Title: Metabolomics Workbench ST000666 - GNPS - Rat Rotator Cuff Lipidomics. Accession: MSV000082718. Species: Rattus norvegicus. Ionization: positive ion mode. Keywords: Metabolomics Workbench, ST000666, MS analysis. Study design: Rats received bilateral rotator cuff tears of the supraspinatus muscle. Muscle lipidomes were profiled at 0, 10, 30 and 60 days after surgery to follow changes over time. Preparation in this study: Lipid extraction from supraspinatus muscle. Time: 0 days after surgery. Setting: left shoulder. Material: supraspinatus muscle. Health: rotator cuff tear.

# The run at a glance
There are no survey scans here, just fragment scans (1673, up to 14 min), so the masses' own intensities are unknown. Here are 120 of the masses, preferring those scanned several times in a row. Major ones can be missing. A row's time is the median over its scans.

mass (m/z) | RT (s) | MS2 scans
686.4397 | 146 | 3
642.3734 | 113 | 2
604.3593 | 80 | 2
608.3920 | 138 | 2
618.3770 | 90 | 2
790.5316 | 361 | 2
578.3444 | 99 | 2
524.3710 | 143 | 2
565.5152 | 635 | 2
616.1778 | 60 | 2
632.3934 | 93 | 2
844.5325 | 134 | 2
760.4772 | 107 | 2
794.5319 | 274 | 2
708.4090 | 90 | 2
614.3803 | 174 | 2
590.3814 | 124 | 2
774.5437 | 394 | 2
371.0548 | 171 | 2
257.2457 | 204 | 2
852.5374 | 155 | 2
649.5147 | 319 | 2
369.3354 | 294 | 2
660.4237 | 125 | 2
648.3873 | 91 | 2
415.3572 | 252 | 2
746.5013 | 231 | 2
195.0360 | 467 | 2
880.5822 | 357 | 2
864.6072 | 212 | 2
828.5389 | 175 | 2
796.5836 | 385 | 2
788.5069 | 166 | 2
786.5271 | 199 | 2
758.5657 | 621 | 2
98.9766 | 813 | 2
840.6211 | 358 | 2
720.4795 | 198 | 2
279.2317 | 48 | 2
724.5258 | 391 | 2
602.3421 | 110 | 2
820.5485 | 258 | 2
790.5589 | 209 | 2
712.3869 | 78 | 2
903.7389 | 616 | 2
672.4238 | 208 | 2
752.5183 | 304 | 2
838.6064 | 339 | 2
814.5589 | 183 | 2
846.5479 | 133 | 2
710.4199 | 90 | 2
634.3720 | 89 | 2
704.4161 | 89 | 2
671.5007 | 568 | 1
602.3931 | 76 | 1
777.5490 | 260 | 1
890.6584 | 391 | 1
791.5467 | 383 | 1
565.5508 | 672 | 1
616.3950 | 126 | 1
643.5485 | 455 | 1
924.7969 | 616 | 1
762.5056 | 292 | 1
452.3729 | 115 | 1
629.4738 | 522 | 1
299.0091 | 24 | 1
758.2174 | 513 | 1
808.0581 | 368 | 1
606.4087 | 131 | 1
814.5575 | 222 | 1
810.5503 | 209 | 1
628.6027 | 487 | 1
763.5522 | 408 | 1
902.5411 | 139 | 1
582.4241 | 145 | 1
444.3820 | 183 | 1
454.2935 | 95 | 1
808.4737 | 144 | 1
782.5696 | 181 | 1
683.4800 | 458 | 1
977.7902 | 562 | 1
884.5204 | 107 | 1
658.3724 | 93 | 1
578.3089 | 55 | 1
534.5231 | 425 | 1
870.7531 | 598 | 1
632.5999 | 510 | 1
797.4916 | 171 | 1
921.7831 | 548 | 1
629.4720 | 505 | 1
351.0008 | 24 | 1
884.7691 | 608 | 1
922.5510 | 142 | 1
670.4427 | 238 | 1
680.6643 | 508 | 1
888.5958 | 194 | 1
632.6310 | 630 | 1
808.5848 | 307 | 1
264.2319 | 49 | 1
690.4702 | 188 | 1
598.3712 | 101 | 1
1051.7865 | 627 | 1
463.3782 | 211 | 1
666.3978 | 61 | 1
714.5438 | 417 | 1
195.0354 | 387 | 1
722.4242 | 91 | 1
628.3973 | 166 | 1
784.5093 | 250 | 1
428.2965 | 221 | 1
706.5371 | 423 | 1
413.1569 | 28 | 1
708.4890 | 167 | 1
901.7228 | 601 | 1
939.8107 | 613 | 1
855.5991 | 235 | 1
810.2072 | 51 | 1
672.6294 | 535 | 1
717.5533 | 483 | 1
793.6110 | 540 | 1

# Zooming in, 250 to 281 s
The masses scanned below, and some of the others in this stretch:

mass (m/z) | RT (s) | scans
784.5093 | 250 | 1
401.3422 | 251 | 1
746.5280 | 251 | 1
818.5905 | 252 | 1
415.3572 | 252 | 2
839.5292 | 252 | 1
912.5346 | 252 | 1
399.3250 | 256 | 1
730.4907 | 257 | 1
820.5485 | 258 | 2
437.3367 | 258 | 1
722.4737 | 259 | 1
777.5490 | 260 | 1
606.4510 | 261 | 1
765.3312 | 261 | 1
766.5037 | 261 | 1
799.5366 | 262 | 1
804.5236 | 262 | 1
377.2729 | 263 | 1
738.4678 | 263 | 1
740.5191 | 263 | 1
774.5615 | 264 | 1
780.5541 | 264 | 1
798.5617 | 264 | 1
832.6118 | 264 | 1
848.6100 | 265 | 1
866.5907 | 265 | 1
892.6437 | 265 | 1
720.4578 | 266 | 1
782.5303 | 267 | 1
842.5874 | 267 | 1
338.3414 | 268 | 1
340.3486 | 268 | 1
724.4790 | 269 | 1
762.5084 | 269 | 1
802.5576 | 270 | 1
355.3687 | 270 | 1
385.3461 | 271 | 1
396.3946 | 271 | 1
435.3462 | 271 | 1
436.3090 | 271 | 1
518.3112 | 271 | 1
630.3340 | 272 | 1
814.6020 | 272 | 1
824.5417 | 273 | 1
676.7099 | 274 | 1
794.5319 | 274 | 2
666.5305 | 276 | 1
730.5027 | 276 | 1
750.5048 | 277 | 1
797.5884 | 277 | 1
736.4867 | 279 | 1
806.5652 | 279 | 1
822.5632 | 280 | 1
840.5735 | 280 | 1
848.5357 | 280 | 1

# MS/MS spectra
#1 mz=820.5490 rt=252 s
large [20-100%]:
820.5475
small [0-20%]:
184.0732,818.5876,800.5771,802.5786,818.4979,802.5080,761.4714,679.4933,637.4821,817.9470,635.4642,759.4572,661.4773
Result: Ion C46H79NO9P+, likely [M+H]+ of C46H78NO9P; structure open.

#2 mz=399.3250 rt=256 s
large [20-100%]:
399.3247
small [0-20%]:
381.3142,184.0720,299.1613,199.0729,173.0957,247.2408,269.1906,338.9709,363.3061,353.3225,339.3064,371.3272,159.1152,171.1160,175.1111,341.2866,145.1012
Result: Precursor loses H2O to 381.3142, 2 H2O to 363.3061. Small ions: 145.1012 C11H13+.

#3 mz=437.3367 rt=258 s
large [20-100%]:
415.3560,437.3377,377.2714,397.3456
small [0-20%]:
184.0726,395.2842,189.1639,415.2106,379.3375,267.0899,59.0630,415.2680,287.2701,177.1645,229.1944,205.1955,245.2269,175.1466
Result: Ion formula probably C28H46NaO2+. This ion alone may not settle the call. Much of the strong signal is not assigned to this ion.

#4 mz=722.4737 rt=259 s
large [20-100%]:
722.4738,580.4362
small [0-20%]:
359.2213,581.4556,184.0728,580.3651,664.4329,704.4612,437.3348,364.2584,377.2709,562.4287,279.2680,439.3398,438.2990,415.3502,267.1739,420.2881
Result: Ion formula probably C40H69NO8P+.
Fragment ions: 722.4738 precursor | 704.4612 C40H67NO7P+ (H2O lost) | 664.4329 C37H63NO7P+ (C3H6O lost) | 581.4556 C38H61O4+ | 439.3398 C26H47O5+ | 420.2881 C21H43NO5P+ | 279.2680 C19H35O+ | 267.1739 C19H23O+

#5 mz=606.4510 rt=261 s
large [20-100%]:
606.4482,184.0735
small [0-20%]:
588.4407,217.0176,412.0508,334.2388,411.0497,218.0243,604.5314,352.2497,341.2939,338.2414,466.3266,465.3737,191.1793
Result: Ion C32H65NO7P+, likely [M+H]+ of C32H64NO7P; structure open.
Fragment ions: 606.4482 precursor | 588.4407 C32H63NO6P+ (H2O lost)

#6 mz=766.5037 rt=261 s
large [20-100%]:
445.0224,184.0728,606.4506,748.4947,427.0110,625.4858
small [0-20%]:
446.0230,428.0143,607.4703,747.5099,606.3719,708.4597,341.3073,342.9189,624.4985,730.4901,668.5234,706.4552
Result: Precursor loses H2O to 748.4947, C2H8NO4P to 625.4858.

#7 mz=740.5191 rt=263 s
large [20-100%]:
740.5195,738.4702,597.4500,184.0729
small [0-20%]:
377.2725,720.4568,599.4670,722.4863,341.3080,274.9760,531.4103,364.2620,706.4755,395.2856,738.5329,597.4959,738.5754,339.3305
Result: Ion formula probably C41H75NO8P+.

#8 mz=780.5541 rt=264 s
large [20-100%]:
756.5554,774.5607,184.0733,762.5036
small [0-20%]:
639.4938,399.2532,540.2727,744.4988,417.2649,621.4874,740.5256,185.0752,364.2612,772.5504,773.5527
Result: PC 36:5, C44H78NO8P, [M+H]+; phosphatidylcholine by its class-specific fragments.
Fragment ions: 540.2727 C27H43NO8P+ | 399.2532 C25H35O4+

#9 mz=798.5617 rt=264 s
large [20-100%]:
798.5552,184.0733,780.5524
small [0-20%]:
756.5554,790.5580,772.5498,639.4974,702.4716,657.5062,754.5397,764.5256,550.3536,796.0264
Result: Precursor loses H2O to 780.5524, C2H2O to 756.5554.

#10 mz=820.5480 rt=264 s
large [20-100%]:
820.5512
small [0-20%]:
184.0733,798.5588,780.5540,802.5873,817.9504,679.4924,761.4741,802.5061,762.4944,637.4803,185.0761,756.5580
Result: Tentatively the lipid PC 38:7;O (C46H78NO9P, [M+H]+). A better scan would help confirm this.
Fragment ions: 820.5512 precursor | 761.4741 C43H70O9P+ (C3H9N lost)

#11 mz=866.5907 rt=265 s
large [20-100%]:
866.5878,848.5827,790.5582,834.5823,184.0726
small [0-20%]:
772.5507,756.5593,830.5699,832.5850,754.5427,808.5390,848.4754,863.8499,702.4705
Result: Ion formula probably C48H85NO10P+.
Fragment ions: 866.5878 precursor | 848.5827 C48H83NO9P+ (H2O lost) | 830.5699 C48H81NO8P+ (2 H2O lost) | 790.5582 C42H81NO10P+ (C6H4 lost) | 772.5507 C42H79NO9P+ (C6H6O lost)

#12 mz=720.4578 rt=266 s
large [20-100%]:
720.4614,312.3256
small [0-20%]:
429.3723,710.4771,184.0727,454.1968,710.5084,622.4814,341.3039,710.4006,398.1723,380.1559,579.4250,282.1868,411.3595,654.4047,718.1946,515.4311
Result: Ion formula probably C40H67NO8P+.
Fragment ions: 720.4614 precursor | 622.4814 C40H64NO4+ (H3PO4 lost) | 454.1968 C22H33NO7P+ | 429.3723 C29H49O2+ | 398.1723 C19H29NO6P+ | 341.3039 C21H41O3+ | 312.3256 C20H42NO+ | 282.1868 C19H24NO+

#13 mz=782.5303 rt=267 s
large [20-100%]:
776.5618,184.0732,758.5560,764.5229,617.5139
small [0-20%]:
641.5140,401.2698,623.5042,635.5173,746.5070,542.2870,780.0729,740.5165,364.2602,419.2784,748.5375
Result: Ion formula probably C43H77NO9P+.
Fragment ions: 764.5229 C43H75NO8P+ (H2O lost) | 641.5140 C41H69O5+ | 635.5173 C39H72O4P+ | 617.5139 C39H69O5+ | 542.2870 C27H45NO8P+ | 401.2698 C25H37O4+

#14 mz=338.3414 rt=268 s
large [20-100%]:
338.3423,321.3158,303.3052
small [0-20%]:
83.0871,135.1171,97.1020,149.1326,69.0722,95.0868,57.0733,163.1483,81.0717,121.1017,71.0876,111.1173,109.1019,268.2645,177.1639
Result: Tentatively the lipid FA 22:1 amide (C22H43NO, [M+H]+).
Fragment ions: 338.3423 precursor | 321.3158 C22H41O+ (NH3 lost) | 303.3052 C22H39+ (H2O + NH3 lost) | 268.2645 C17H34NO+ (C5H10 lost) | 177.1639 C13H21+ | 163.1483 C12H19+ | 149.1326 C11H17+ | 135.1171 C10H15+ | 121.1017 C9H13+ | 111.1173 C8H15+ | 109.1019 C8H13+ | 97.1020 C7H13+

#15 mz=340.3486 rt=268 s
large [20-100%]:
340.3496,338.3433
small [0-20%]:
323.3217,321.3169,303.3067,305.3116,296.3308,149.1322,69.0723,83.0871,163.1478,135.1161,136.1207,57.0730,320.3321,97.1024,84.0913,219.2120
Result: Tentatively the lipid FA 22:1 amide (C22H43NO, [M+H]+). The selected precursor is its M+2 isotope peak.

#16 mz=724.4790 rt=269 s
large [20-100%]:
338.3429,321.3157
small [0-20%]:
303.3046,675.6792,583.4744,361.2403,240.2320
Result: Ranked ion formulas (unconfirmed): C43H66NO8+ 0.09.

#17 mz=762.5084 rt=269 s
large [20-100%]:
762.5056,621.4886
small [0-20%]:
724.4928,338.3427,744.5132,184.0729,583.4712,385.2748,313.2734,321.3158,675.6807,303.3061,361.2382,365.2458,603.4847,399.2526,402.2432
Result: The ion is best explained as C43H73NO8P+.
Fragment ions: 762.5056 precursor | 724.4928 C40H71NO8P+ (C3H2 lost) | 621.4886 C41H65O4+ | 385.2748 C25H37O3+ | 338.3427 C22H44NO+ | 321.3158 C22H41O+ | 313.2734 C19H37O3+

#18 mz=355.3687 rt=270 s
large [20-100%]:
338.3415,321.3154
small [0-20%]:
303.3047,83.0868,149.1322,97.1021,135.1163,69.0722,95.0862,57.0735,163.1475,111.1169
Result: Comes out with scan 14, and the two masses fit one molecule, C22H43NO, as [M+H]+ there and [M+NH4]+ here. The ion is then C22H47N2O+.
Fragment ions: 338.3415 C22H44NO+ (NH3 lost)

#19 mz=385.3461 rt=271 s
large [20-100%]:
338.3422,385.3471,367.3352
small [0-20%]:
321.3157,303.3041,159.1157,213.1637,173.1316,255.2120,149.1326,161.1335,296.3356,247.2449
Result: Ion formula probably C27H45O+. Much of the strong signal is not assigned to this ion.

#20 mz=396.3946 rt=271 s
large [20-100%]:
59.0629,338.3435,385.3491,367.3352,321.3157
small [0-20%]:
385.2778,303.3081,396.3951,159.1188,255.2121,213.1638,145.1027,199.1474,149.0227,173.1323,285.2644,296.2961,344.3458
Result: Ion formula probably C24H50N3O+. This ion alone may not settle the call. Much of the strong signal is not assigned to this ion.

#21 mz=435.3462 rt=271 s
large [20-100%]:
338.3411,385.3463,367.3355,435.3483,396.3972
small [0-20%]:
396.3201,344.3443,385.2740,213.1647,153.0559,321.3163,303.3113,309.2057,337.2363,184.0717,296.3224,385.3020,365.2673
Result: Ion formula probably C27H47O4+.

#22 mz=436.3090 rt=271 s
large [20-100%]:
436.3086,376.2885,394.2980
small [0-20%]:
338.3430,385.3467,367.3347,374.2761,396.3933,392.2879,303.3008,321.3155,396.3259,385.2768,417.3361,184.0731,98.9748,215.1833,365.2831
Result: Precursor loses C2H2O to 394.2980, C2H4O2 to 376.2885.

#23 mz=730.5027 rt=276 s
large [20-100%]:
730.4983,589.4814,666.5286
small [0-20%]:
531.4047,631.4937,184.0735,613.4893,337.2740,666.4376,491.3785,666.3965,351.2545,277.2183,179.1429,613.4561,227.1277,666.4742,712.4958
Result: Ion formula probably C39H73NO9P+.
Fragment ions: 730.4983 precursor | 666.4742 C34H69NO9P+ (C5H4 lost) | 631.4937 C39H67O6+ | 589.4814 C37H65O5+ | 531.4047 C33H55O5+ | 351.2545 C21H35O4+ | 337.2740 C21H37O3+ | 227.1277 C12H19O4+ | 179.1429 C12H19O+

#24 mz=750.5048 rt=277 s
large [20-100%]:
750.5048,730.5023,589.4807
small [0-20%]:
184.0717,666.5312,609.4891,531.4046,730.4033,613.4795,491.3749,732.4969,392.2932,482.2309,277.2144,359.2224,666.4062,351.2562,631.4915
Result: Ion formula probably C42H73NO8P+.

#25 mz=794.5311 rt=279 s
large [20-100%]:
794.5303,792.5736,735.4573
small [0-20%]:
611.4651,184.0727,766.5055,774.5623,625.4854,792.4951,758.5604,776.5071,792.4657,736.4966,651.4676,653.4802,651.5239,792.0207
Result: Ion formula probably C42H78NNaO9P+. Likely class: Glycerophospholipids. A better scan would help confirm this.
Fragment ions: 794.5303 precursor | 735.4573 C39H69NaO9P+ (C3H9N lost) | 625.4854 C40H65O5+

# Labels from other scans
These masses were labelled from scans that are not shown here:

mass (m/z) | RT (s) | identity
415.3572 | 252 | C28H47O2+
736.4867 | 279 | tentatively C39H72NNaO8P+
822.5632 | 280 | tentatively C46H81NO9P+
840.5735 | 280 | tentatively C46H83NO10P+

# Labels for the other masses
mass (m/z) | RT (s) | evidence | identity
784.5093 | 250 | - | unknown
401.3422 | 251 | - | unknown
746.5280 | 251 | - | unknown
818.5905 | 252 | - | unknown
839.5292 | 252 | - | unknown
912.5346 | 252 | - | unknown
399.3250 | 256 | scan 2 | unknown
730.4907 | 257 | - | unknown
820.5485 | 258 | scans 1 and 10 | tentatively PC 38:7;O, C46H78NO9P [M+H]+
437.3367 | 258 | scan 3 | tentatively C28H46NaO2+ (the spectrum may be mixed)
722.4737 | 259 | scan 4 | tentatively C40H69NO8P+
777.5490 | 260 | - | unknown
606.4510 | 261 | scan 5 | probably C32H64NO7P [M+H]+
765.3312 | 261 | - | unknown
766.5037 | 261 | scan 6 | unknown
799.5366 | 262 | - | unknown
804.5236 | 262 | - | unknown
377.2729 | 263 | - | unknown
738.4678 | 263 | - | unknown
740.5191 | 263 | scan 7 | tentatively C41H75NO8P+
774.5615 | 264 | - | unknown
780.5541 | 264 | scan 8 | PC 36:5, C44H78NO8P [M+H]+
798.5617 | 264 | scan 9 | unknown
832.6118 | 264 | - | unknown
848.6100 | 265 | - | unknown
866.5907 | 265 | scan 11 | tentatively C48H85NO10P+
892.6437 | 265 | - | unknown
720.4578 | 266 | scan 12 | tentatively C40H67NO8P+
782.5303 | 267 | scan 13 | tentatively C43H77NO9P+
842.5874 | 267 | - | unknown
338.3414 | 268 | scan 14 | tentatively FA 22:1 amide, C22H43NO [M+H]+, usually a lab contaminant
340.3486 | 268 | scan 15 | perhaps an isotope peak of C22H44NO+
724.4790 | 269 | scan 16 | unknown
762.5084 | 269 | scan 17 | C43H73NO8P+
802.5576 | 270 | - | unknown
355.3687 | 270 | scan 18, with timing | probably [M+NH4]+ of the molecule that gives 338.3414 (tentatively FA 22:1 amide), usually a lab contaminant
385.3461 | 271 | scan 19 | tentatively C27H45O+ (the spectrum may be mixed)
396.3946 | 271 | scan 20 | tentatively C24H50N3O+ (the spectrum may be mixed)
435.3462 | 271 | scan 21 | tentatively C27H47O4+
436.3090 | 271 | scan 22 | unknown
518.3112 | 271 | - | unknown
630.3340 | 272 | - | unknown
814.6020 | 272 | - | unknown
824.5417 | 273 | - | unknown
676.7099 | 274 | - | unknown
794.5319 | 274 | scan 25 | tentatively C42H78NNaO9P+
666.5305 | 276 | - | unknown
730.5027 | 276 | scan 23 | tentatively C39H73NO9P+
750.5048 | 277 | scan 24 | tentatively C42H73NO8P+
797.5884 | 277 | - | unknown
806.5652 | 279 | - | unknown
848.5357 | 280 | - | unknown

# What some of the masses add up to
- At 268 s, 2 masses probably come from one molecule, tentatively FA 22:1 amide (C22H43NO), usually a lab contaminant: 338.3414 [M+H]+ and 355.3687 [M+NH4]+.